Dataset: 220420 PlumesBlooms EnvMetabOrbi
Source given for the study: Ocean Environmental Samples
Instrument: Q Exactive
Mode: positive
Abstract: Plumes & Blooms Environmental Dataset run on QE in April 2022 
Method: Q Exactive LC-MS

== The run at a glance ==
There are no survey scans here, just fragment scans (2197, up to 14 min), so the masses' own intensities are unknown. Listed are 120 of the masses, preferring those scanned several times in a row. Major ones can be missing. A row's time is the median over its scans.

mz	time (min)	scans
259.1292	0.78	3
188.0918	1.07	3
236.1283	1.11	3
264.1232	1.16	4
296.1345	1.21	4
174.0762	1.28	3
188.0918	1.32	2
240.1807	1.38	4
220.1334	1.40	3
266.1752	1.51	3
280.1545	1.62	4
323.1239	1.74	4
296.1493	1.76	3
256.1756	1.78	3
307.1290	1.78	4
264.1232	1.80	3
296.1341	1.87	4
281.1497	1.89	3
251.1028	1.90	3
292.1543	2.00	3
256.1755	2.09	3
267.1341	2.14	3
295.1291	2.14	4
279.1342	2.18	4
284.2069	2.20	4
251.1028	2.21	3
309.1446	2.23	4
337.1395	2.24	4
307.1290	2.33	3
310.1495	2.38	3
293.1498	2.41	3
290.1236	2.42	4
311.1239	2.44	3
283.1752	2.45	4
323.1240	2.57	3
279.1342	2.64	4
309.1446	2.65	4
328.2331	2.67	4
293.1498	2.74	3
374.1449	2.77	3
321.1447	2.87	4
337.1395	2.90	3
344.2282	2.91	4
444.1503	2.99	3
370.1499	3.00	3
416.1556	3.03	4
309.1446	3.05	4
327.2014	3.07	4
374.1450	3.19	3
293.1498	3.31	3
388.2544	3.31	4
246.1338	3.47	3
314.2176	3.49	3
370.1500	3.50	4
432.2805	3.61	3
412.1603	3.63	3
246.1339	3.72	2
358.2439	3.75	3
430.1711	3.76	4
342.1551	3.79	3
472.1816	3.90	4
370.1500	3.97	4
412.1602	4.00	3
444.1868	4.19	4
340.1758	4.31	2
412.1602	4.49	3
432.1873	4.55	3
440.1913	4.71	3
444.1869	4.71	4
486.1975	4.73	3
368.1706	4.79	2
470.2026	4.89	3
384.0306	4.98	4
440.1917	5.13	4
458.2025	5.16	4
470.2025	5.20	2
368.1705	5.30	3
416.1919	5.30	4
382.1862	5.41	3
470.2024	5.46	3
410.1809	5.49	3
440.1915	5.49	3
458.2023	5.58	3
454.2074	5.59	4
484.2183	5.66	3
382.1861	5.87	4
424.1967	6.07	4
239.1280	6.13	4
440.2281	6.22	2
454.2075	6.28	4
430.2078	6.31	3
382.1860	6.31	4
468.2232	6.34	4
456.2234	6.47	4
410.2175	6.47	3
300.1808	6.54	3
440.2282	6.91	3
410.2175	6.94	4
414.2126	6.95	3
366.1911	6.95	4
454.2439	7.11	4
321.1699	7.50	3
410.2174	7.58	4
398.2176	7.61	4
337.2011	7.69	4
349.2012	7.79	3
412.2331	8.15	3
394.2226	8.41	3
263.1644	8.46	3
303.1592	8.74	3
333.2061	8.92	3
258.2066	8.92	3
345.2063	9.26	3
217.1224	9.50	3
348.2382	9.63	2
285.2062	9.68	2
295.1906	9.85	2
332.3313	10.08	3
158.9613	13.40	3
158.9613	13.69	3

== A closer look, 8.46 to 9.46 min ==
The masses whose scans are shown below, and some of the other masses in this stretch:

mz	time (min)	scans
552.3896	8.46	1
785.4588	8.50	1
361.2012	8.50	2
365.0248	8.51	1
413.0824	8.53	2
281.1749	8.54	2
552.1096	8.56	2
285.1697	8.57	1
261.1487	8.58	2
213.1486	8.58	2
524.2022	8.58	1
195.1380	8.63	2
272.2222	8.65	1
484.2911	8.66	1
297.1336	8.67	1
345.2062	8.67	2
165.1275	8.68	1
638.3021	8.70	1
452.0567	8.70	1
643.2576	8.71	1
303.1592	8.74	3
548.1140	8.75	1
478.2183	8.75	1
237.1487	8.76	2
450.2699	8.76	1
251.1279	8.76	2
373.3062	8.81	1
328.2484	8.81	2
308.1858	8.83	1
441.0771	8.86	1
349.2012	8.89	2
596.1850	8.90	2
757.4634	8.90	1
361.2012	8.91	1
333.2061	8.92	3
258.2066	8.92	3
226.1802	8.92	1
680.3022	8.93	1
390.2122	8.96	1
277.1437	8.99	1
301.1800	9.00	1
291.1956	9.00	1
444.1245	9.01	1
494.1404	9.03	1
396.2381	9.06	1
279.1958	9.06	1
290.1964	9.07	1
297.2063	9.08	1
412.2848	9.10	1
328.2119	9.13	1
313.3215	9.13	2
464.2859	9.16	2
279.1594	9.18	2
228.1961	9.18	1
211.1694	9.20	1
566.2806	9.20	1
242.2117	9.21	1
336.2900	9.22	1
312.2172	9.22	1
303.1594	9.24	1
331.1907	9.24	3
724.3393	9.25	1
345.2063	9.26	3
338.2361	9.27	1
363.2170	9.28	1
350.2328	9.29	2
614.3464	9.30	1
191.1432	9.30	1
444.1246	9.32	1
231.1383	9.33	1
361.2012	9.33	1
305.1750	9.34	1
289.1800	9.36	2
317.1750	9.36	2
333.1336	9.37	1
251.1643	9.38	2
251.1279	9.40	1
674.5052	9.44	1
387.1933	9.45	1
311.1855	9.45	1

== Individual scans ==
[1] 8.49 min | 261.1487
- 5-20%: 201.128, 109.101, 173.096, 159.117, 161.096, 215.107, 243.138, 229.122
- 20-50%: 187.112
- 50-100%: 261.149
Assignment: Ion formula C16H21O3+; adduct and structure open.
Fragment ions:
- 109.101 C8H13+
- 159.117 C12H15+
- 161.096 C11H13O+
- 173.096 C12H13O+ loss of C4H8O2
- 187.112 C13H15O+ loss of C3H6O2
- 201.128 C14H17O+ loss of C2H4O2
- 215.107 C14H15O2+ loss of C2H6O
- 229.122 C15H17O2+ loss of CH4O
- 243.138 C16H19O2+ loss of H2O
- 261.149 C16H21O3+ precursor

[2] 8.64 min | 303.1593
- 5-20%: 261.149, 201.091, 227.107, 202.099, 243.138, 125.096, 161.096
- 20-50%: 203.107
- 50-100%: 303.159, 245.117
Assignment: Ion formula C18H23O4+; adduct and structure open.
Fragment ions:
- 125.096 C8H13O+
- 161.096 C11H13O+
- 201.091 C13H13O2+
- 202.099 C13H14O2+•
- 203.107 C13H15O2+
- 227.107 C15H15O2+ loss of C3H8O2
- 243.138 C16H19O2+ loss of C2H4O2
- 245.117 C15H17O3+ loss of C3H6O
- 261.149 C16H21O3+ loss of C2H2O
- 303.159 C18H23O4+ precursor

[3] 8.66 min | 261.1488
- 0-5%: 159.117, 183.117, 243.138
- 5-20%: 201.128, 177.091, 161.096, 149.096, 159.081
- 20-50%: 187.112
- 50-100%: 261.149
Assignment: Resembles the [M+H]+ spectrum of Leucodin (CC1=C2C(=O)CC(C)=C2C2OC(=O)C(C)C2CC1, m/z 247.1329); the precursor differs by +CH2. Likely C16H20O3, observed as [M+H]+. Treat the relationship as a lead only.
Fragment ions:
- 149.096 C10H13O+
- 159.081 C11H11O+
- 159.117 C12H15+
- 161.096 C11H13O+
- 183.117 C14H15+ loss of C2H6O3
- 187.112 C13H15O+ loss of C3H6O2
- 201.128 C14H17O+ loss of C2H4O2
- 243.138 C16H19O2+ loss of H2O
- 261.149 C16H21O3+ precursor

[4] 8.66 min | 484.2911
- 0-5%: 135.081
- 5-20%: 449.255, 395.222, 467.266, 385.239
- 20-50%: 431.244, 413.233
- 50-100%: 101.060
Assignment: Likely formula C25H38O8 ([M+NH4]+, ion C25H42NO8+).
Fragment ions:
- 101.060 C5H9O2+
- 135.081 C9H11O+
- 385.239 C24H33O4+
- 395.222 C25H31O4+
- 413.233 C25H33O5+
- 431.244 C25H35O6+ loss of 2 H2O + NH3

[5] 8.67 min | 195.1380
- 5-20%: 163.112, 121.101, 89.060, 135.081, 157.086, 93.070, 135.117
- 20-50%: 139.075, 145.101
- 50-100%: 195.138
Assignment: Ion formula C12H19O2+; adduct and structure open.
Fragment ions:
- 93.070 C7H9+
- 121.101 C9H13+ loss of C3H6O2
- 135.081 C9H11O+ loss of C3H8O
- 135.117 C10H15+ loss of C2H4O2
- 139.075 C8H11O2+ loss of C4H8
- 145.101 C11H13+
- 163.112 C11H15O+ loss of CH4O
- 195.138 C12H19O2+ precursor

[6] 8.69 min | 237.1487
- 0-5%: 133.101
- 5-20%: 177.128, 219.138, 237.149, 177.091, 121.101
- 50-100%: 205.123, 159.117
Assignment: Ion formula C14H21O3+; adduct and structure open.
Fragment ions:
- 121.101 C9H13+
- 133.101 C10H13+
- 159.117 C12H15+ loss of C2H6O3
- 177.091 C11H13O2+ loss of C3H8O
- 177.128 C12H17O+ loss of C2H4O2
- 205.123 C13H17O2+ loss of CH4O
- 219.138 C14H19O2+ loss of H2O
- 237.149 C14H21O3+ precursor

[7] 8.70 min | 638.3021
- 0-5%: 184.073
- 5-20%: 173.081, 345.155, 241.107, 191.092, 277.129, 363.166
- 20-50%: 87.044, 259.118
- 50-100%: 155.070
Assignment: [M+NH4]+ of C28H44O15, probably CC(O)CC(=O)OC(C)CC(=O)OC(C)CC(=O)OC(C)CC(=O)OC(C)CC(=O)OC(C)CC(=O)OC(C)CC(=O)O. Likely class: Carboxylic acids and derivatives.
Fragment ions:
- 87.044 C4H7O2+
- 155.070 C8H11O3+
- 173.081 C8H13O4+
- 191.092 C8H15O5+
- 241.107 C12H17O5+
- 259.118 C12H19O6+
- 277.129 C12H21O7+
- 345.155 C16H25O8+
- 363.166 C16H27O9+
Ranked candidates for C28H44O15 [M+NH4]+:
- 0.75 CC(O)CC(=O)OC(C)CC(=O)OC(C)CC(=O)OC(C)CC(=O)OC(C)CC(=O)OC(C)CC(=O)OC(C)CC(=O)O
- 0.25 none of these

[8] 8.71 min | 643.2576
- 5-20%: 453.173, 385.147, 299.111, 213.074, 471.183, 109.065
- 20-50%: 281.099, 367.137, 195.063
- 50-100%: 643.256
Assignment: Appears at about the same time as scan 7, and together they fit one molecule, C28H44O15, as [M+NH4]+ there and [M+Na]+ here. [M+Na]+ of C28H44O15; best candidate, uncertain: CC(O)CC(=O)OC(C)CC(=O)OC(C)CC(=O)OC(C)CC(=O)OC(C)CC(=O)OC(C)CC(=O)OC(C)CC(=O)O. Likely class: Carboxylic acids and derivatives.
Fragment ions:
- 109.065 C7H9O+
- 195.063 C8H12NaO4+
- 213.074 C8H14NaO5+
- 281.099 C12H18NaO6+
- 299.111 C12H20NaO7+
- 367.137 C16H24NaO8+
- 385.147 C16H26NaO9+
- 453.173 C20H30NaO10+
- 471.183 C20H32NaO11+
- 643.256 C28H44NaO15+ precursor
Ranked candidates for C28H44O15 [M+Na]+:
- 0.51 CC(O)CC(=O)OC(C)CC(=O)OC(C)CC(=O)OC(C)CC(=O)OC(C)CC(=O)OC(C)CC(=O)OC(C)CC(=O)O
- 0.49 none of these

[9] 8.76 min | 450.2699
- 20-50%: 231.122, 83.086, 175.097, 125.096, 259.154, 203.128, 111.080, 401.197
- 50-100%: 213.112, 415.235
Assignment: Likely formula C21H36O9 ([M+NH4]+, ion C21H40NO9+).
Fragment ions:
- 83.086 C6H11+
- 111.080 C7H11O+
- 125.096 C8H13O+
- 175.097 C8H15O4+
- 203.128 C10H19O4+
- 213.112 C11H17O4+
- 231.122 C11H19O5+
- 259.154 C13H23O5+

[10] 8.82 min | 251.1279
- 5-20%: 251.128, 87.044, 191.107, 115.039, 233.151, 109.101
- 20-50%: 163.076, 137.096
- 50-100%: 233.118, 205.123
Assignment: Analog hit: Terrecyclic Acid | C=C1C(=O)CC2C3CCC(C(=O)O)C12CC3(C)C | [M+H]+ | delta +1.9793 | +O -CH2. So [M+H]+ of C14H18O4. The formula is firmer than the structure.
Fragment ions:
- 137.096 C9H13O+
- 163.076 C10H11O2+ loss of C4H8O2
- 191.107 C12H15O2+ loss of C2H4O2
- 205.123 C13H17O2+ loss of CH2O2
- 233.118 C14H17O3+ loss of H2O
- 251.128 C14H19O4+ precursor

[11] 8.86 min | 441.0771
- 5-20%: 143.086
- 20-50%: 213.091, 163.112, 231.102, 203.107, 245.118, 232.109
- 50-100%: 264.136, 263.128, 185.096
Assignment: Low-mass fragments fit 163.112 C11H15O+, 143.086 C11H11+. Candidate ion formulas, none certain: C20H22ClO7S+, score 0.30. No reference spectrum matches.

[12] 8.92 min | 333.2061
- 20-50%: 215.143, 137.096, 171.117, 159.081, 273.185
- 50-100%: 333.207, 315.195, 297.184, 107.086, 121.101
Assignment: Ion formula C20H29O4+; adduct and structure open.
Fragment ions:
- 107.086 C8H11+
- 121.101 C9H13+
- 137.096 C9H13O+
- 159.081 C11H11O+
- 171.117 C13H15+
- 215.143 C15H19O+
- 273.185 C18H25O2+ loss of C2H4O2
- 297.184 C20H25O2+ loss of 2 H2O
- 315.195 C20H27O3+ loss of H2O
- 333.207 C20H29O4+ precursor

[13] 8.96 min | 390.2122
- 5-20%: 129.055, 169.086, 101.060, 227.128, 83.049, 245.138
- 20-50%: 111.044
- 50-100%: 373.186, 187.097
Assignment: Ion formula C18H32NO8+; adduct and structure open. A better scan would help confirm this.
Fragment ions:
- 83.049 C5H7O+
- 101.060 C5H9O2+
- 111.044 C6H7O2+
- 129.055 C6H9O3+
- 169.086 C9H13O3+
- 187.097 C9H15O4+
- 227.128 C12H19O4+
- 245.138 C12H21O5+
- 373.186 C18H29O8+ loss of NH3

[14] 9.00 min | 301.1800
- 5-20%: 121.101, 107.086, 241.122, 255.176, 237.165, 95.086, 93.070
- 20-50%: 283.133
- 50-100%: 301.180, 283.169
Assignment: Ion formula C19H25O3+; adduct and structure open.
Fragment ions:
- 93.070 C7H9+
- 95.086 C7H11+
- 107.086 C8H11+
- 121.101 C9H13+
- 237.165 C18H21+ loss of CH2O2 + H2O
- 241.122 C16H17O2+ loss of C3H8O
- 283.169 C19H23O2+ loss of H2O
- 301.180 C19H25O3+ precursor

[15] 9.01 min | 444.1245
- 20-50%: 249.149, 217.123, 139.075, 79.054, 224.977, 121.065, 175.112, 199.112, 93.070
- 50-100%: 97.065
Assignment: Candidate ion formulas, none certain: C17H22N3O11+, score 0.54. Top candidate: [M+H]+ of C17H21N3O11. Under C17H22N3O11+: fragments: 249.149 C15H21O3+, 217.123 C14H17O2+, 199.112 C14H15O+, 175.112 C12H15O+, 139.075 C8H11O2+, 121.065 C8H9O+, 97.065 C6H9O+, 93.070 C7H9+, 79.054 C6H7+. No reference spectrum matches.

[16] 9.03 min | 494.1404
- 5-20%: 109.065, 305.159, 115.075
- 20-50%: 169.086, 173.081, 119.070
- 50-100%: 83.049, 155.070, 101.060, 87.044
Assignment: Candidate ion formulas, none certain: C21H24N3O11+, score 0.59. Top candidate: [M+H]+ of C21H23N3O11. Under C21H24N3O11+: assigned ions: 173.081 C8H13O4+, 169.086 C9H13O3+, 155.070 C8H11O3+, 119.070 C5H11O3+, 115.075 C6H11O2+, 109.065 C7H9O+, 101.060 C5H9O2+, 87.044 C4H7O2+, 83.049 C5H7O+. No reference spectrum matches.

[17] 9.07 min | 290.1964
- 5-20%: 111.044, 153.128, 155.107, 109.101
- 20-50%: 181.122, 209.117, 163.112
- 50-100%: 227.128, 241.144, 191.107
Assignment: Likely formula C14H24O5 ([M+NH4]+, ion C14H28NO5+).
Fragment ions:
- 109.101 C8H13+
- 111.044 C6H7O2+
- 153.128 C10H17O+
- 155.107 C9H15O2+
- 163.112 C11H15O+
- 181.122 C11H17O2+
- 191.107 C12H15O2+
- 209.117 C12H17O3+
- 227.128 C12H19O4+
- 241.144 C13H21O4+

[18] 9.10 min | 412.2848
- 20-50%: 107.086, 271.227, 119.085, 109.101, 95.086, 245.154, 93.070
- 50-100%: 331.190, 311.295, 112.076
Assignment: Best ion formula, uncertain: C26H38NO3+.
Fragment ions:
- 93.070 C7H9+
- 95.086 C7H11+
- 107.086 C8H11+
- 109.101 C8H13+
- 112.076 C6H10NO+
- 119.085 C9H11+
- 245.154 C16H21O2+
- 271.227 C16H31O3+

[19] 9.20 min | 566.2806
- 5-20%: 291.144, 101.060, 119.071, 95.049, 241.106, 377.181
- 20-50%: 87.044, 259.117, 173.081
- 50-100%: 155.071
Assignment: Likely formula C25H40O13 ([M+NH4]+, ion C25H44NO13+). Likely class: Carboxylic acids and derivatives.
Fragment ions:
- 87.044 C4H7O2+
- 95.049 C6H7O+
- 101.060 C5H9O2+
- 119.071 C5H11O3+
- 155.071 C8H11O3+
- 173.081 C8H13O4+
- 241.106 C12H17O5+
- 259.117 C12H19O6+
- 291.144 C13H23O7+
- 377.181 C17H29O9+

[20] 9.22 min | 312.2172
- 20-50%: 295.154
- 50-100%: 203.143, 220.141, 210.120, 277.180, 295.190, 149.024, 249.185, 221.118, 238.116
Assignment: Likely formula C17H26O4 ([M+NH4]+, ion C17H30NO4+).
Fragment ions:
- 149.024 C8H5O3+
- 203.143 C14H19O+
- 249.185 C16H25O2+ loss of CH5NO2
- 277.180 C17H25O3+ loss of H2O + NH3
- 295.190 C17H27O4+ loss of NH3

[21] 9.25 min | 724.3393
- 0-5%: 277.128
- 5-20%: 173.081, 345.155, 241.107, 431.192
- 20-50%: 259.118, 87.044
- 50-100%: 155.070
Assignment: Likely formula C32H50O17 ([M+NH4]+, ion C32H54NO17+). Likely class: Carboxylic acids and derivatives.
Fragment ions:
- 87.044 C4H7O2+
- 155.070 C8H11O3+
- 173.081 C8H13O4+
- 241.107 C12H17O5+
- 259.118 C12H19O6+
- 277.128 C12H21O7+
- 345.155 C16H25O8+
- 431.192 C20H31O10+
Ranked candidates for C32H50O17 [M+NH4]+:
- 0.24 CC(O)CC(=O)OC(C)CC(=O)OC(C)CC(=O)OC(C)CC(=O)OC(C)CC(=O)OC(C)CC(=O)OC(C)CC(=O)OC(C)CC(=O)O (in silico)
- 0.76 none of these

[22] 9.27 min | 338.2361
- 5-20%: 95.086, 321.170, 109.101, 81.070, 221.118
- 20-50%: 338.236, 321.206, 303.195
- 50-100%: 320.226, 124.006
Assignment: Likely formula C16H35NO4S ([M+H]+, ion C16H36NO4S+). Likely class: Organic sulfonic acids and derivatives.
Fragment ions:
- 81.070 C6H9+
- 95.086 C7H11+
- 109.101 C8H13+
- 124.006 C2H6NO3S+
- 320.226 C16H34NO3S+ loss of H2O
- 338.236 C16H36NO4S+ precursor
Ranked candidates for C16H35NO4S [M+H]+:
- 0.12 CCCCCCCCCCCCCC(O)C(N)CS(=O)(=O)O (in silico)
- 0.88 none of these

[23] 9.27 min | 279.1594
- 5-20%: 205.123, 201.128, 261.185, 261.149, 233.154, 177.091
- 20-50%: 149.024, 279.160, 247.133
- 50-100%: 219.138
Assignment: Ion formula C16H23O4+; adduct and structure open.
Fragment ions:
- 149.024 C8H5O3+
- 177.091 C11H13O2+
- 201.128 C14H17O+ loss of C2H6O3
- 205.123 C13H17O2+ loss of C3H6O2
- 219.138 C14H19O2+ loss of C2H4O2
- 233.154 C15H21O2+ loss of CH2O2
- 247.133 C15H19O3+ loss of CH4O
- 261.149 C16H21O3+ loss of H2O
- 279.160 C16H23O4+ precursor

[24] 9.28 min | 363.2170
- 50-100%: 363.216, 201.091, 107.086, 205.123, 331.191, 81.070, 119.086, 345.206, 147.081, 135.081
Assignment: Likely formula C21H30O5 ([M+H]+, ion C21H31O5+).
Fragment ions:
- 81.070 C6H9+
- 107.086 C8H11+
- 119.086 C9H11+
- 135.081 C9H11O+
- 147.081 C10H11O+
- 201.091 C13H13O2+
- 205.123 C13H17O2+
- 331.191 C20H27O4+ loss of CH4O
- 345.206 C21H29O4+ loss of H2O
- 363.216 C21H31O5+ precursor
Ranked candidates for C21H30O5 [M+H]+:
- 0.06 COC1C=C(CCC2(C)C(C)CCC3(C)C(C(=O)O)=CCCC32)C(=O)O1
- 0.04 COC1CC2C3(C)CCC(OC3=O)C2(C)C23CCC(C(C)C)(C=C12)OO3
- 0.90 none of these

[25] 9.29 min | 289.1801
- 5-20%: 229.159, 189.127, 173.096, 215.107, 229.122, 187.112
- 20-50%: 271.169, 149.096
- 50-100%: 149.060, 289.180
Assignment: Ion formula C18H25O3+; adduct and structure open.
Fragment ions:
- 149.060 C9H9O2+
- 149.096 C10H13O+
- 173.096 C12H13O+
- 187.112 C13H15O+
- 189.127 C13H17O+
- 215.107 C14H15O2+ loss of C4H10O
- 229.122 C15H17O2+ loss of C3H8O
- 229.159 C16H21O+ loss of C2H4O2
- 271.169 C18H23O2+ loss of H2O
- 289.180 C18H25O3+ precursor

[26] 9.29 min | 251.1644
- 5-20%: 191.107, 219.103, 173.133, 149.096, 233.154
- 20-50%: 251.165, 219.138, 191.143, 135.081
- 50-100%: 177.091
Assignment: Likely formula C15H22O3 ([M+H]+, ion C15H23O3+).
Fragment ions:
- 135.081 C9H11O+
- 149.096 C10H13O+
- 173.133 C13H17+ loss of C2H6O3
- 177.091 C11H13O2+ loss of C4H10O
- 191.107 C12H15O2+ loss of C3H8O
- 191.143 C13H19O+ loss of C2H4O2
- 219.138 C14H19O2+ loss of CH4O
- 233.154 C15H21O2+ loss of H2O
- 251.165 C15H23O3+ precursor

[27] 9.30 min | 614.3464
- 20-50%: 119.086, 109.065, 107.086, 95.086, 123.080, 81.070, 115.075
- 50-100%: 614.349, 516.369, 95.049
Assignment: Neutral losses: H3PO4 to 516.369. Low-mass fragments fit 123.080 C8H11O+, 119.086 C9H11+, 115.075 C6H11O2+, 109.065 C7H9O+, 107.086 C8H11+, 95.086 C7H11+, 95.049 C6H7O+, 81.070 C6H9+. Candidate ion formulas, none certain: C31H53NO9P+, score 0.28. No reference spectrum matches.

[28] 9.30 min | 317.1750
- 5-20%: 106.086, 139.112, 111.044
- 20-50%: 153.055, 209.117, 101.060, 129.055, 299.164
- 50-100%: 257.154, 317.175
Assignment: Ion formula C19H25O4+; adduct and structure open.
Fragment ions:
- 101.060 C5H9O2+
- 111.044 C6H7O2+
- 129.055 C6H9O3+
- 139.112 C9H15O+
- 153.055 C8H9O3+
- 209.117 C12H17O3+
- 257.154 C17H21O2+ loss of C2H4O2
- 299.164 C19H23O3+ loss of H2O
- 317.175 C19H25O4+ precursor

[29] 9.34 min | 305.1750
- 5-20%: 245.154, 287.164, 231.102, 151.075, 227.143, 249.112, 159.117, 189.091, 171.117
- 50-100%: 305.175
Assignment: Ion formula C18H25O4+; adduct and structure open.
Fragment ions:
- 151.075 C9H11O2+
- 159.117 C12H15+
- 171.117 C13H15+
- 189.091 C12H13O2+
- 227.143 C16H19O+ loss of C2H6O3
- 231.102 C14H15O3+ loss of C4H10O
- 245.154 C16H21O2+ loss of C2H4O2
- 249.112 C14H17O4+ loss of C4H8
- 287.164 C18H23O3+ loss of H2O
- 305.175 C18H25O4+ precursor

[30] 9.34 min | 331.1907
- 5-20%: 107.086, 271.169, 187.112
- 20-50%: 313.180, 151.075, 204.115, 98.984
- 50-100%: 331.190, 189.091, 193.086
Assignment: Ion formula C20H27O4+; adduct and structure open.
Fragment ions:
- 107.086 C8H11+
- 151.075 C9H11O2+
- 187.112 C13H15O+
- 189.091 C12H13O2+
- 193.086 C11H13O3+
- 204.115 C13H16O2+•
- 271.169 C18H23O2+ loss of C2H4O2
- 313.180 C20H25O3+ loss of H2O
- 331.190 C20H27O4+ precursor

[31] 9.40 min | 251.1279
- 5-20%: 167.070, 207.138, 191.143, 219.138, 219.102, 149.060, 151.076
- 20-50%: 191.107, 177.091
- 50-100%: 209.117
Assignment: Ion formula C14H19O4+; adduct and structure open.
Fragment ions:
- 149.060 C9H9O2+
- 151.076 C9H11O2+
- 167.070 C9H11O3+ loss of C5H8O
- 177.091 C11H13O2+ loss of C3H6O2
- 191.107 C12H15O2+ loss of C2H4O2
- 207.138 C13H19O2+ loss of CO2
- 209.117 C12H17O3+ loss of C2H2O
- 219.102 C13H15O3+ loss of CH4O

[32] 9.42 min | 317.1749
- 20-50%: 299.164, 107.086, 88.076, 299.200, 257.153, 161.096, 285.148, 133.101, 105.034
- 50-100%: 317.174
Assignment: Ion formula C19H25O4+; adduct and structure open.
Fragment ions:
- 105.034 C7H5O+
- 107.086 C8H11+
- 133.101 C10H13+
- 161.096 C11H13O+
- 257.153 C17H21O2+ loss of C2H4O2
- 285.148 C18H21O3+ loss of CH4O
- 299.164 C19H23O3+ loss of H2O
- 317.174 C19H25O4+ precursor

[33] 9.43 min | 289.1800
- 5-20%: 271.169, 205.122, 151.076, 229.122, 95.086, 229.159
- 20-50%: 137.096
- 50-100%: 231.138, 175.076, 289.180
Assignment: Ion formula C18H25O3+; adduct and structure open.
Fragment ions:
- 95.086 C7H11+
- 137.096 C9H13O+
- 151.076 C9H11O2+
- 175.076 C11H11O2+
- 205.122 C13H17O2+ loss of C5H8O
- 229.122 C15H17O2+ loss of C3H8O
- 229.159 C16H21O+ loss of C2H4O2
- 231.138 C15H19O2+ loss of C3H6O
- 271.169 C18H23O2+ loss of H2O
- 289.180 C18H25O3+ precursor

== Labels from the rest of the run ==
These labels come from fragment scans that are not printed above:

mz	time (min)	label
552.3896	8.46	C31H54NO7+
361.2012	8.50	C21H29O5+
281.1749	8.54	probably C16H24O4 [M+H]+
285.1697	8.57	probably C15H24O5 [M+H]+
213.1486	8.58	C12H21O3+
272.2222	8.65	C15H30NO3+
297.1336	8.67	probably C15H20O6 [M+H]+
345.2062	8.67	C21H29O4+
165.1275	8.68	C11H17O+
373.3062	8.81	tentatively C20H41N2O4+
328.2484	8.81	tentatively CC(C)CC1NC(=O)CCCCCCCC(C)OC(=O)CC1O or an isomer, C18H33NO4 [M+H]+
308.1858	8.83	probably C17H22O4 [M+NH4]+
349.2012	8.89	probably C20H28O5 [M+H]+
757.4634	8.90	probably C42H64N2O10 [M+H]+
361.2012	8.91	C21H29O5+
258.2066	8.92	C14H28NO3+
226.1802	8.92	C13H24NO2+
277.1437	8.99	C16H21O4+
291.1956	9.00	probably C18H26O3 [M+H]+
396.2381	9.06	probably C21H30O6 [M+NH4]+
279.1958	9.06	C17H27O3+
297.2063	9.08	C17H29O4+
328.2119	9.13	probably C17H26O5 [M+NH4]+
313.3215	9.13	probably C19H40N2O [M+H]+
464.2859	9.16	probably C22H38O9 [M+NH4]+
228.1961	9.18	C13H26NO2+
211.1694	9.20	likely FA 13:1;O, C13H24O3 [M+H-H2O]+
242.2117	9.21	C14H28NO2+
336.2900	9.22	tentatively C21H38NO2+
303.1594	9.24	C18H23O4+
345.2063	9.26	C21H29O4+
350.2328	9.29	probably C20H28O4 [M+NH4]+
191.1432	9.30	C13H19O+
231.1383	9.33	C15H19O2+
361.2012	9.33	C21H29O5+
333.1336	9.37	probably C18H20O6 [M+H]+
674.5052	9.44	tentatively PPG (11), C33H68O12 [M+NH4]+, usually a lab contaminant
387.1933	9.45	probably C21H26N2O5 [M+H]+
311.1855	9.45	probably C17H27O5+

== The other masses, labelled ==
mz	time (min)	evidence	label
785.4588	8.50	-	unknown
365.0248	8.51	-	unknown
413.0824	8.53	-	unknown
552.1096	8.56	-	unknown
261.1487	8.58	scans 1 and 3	probably C16H20O3 [M+H]+
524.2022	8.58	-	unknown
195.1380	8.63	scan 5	C12H19O2+
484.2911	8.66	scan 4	probably C25H38O8 [M+NH4]+
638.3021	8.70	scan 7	likely CC(O)CC(=O)OC(C)CC(=O)OC(C)CC(=O)OC(C)CC(=O)OC(C)CC(=O)OC(C)CC(=O)OC(C)CC(=O)O, C28H44O15 [M+NH4]+, usually a lab contaminant
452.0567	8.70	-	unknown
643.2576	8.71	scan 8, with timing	probably [M+Na]+ of the molecule that gives 638.3021 (C28H44O15), usually a lab contaminant
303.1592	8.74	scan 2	C18H23O4+
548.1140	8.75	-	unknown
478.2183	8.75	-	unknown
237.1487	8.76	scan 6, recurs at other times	C14H21O3+ (perhaps background, or a peak's tail)
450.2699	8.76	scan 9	probably C21H36O9 [M+NH4]+
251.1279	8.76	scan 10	probably C14H18O4 [M+H]+
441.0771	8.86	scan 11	unknown
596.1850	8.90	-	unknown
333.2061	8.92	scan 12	C20H29O4+
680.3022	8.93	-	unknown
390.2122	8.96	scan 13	probably C18H32NO8+
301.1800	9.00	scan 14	C19H25O3+
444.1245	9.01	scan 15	unknown
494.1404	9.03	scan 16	unknown
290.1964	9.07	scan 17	probably C14H24O5 [M+NH4]+
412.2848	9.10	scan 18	tentatively C26H38NO3+
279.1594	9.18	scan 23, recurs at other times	C16H23O4+ (perhaps background, or a peak's tail)
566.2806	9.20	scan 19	probably C25H40O13 [M+NH4]+
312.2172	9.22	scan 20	probably C17H26O4 [M+NH4]+
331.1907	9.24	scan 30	C20H27O4+
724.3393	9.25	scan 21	probably C32H50O17 [M+NH4]+
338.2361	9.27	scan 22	probably C16H35NO4S [M+H]+
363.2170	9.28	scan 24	probably C21H30O5 [M+H]+
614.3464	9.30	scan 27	unknown
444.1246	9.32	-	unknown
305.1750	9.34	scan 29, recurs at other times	C18H25O4+ (perhaps background, or a peak's tail)
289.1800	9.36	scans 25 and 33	C18H25O3+
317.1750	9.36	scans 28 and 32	C19H25O4+
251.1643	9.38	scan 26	probably C15H22O3 [M+H]+
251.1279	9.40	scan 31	C14H19O4+

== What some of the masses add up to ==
- At 8.70 min, 2 masses probably come from one molecule, likely CC(O)CC(=O)OC(C)CC(=O)OC(C)CC(=O)OC(C)CC(=O)OC(C)CC(=O)OC(C)CC(=O)OC(C)CC(=O)O (C28H44O15), usually a lab contaminant: 638.3021 [M+NH4]+ and 643.2576 [M+Na]+.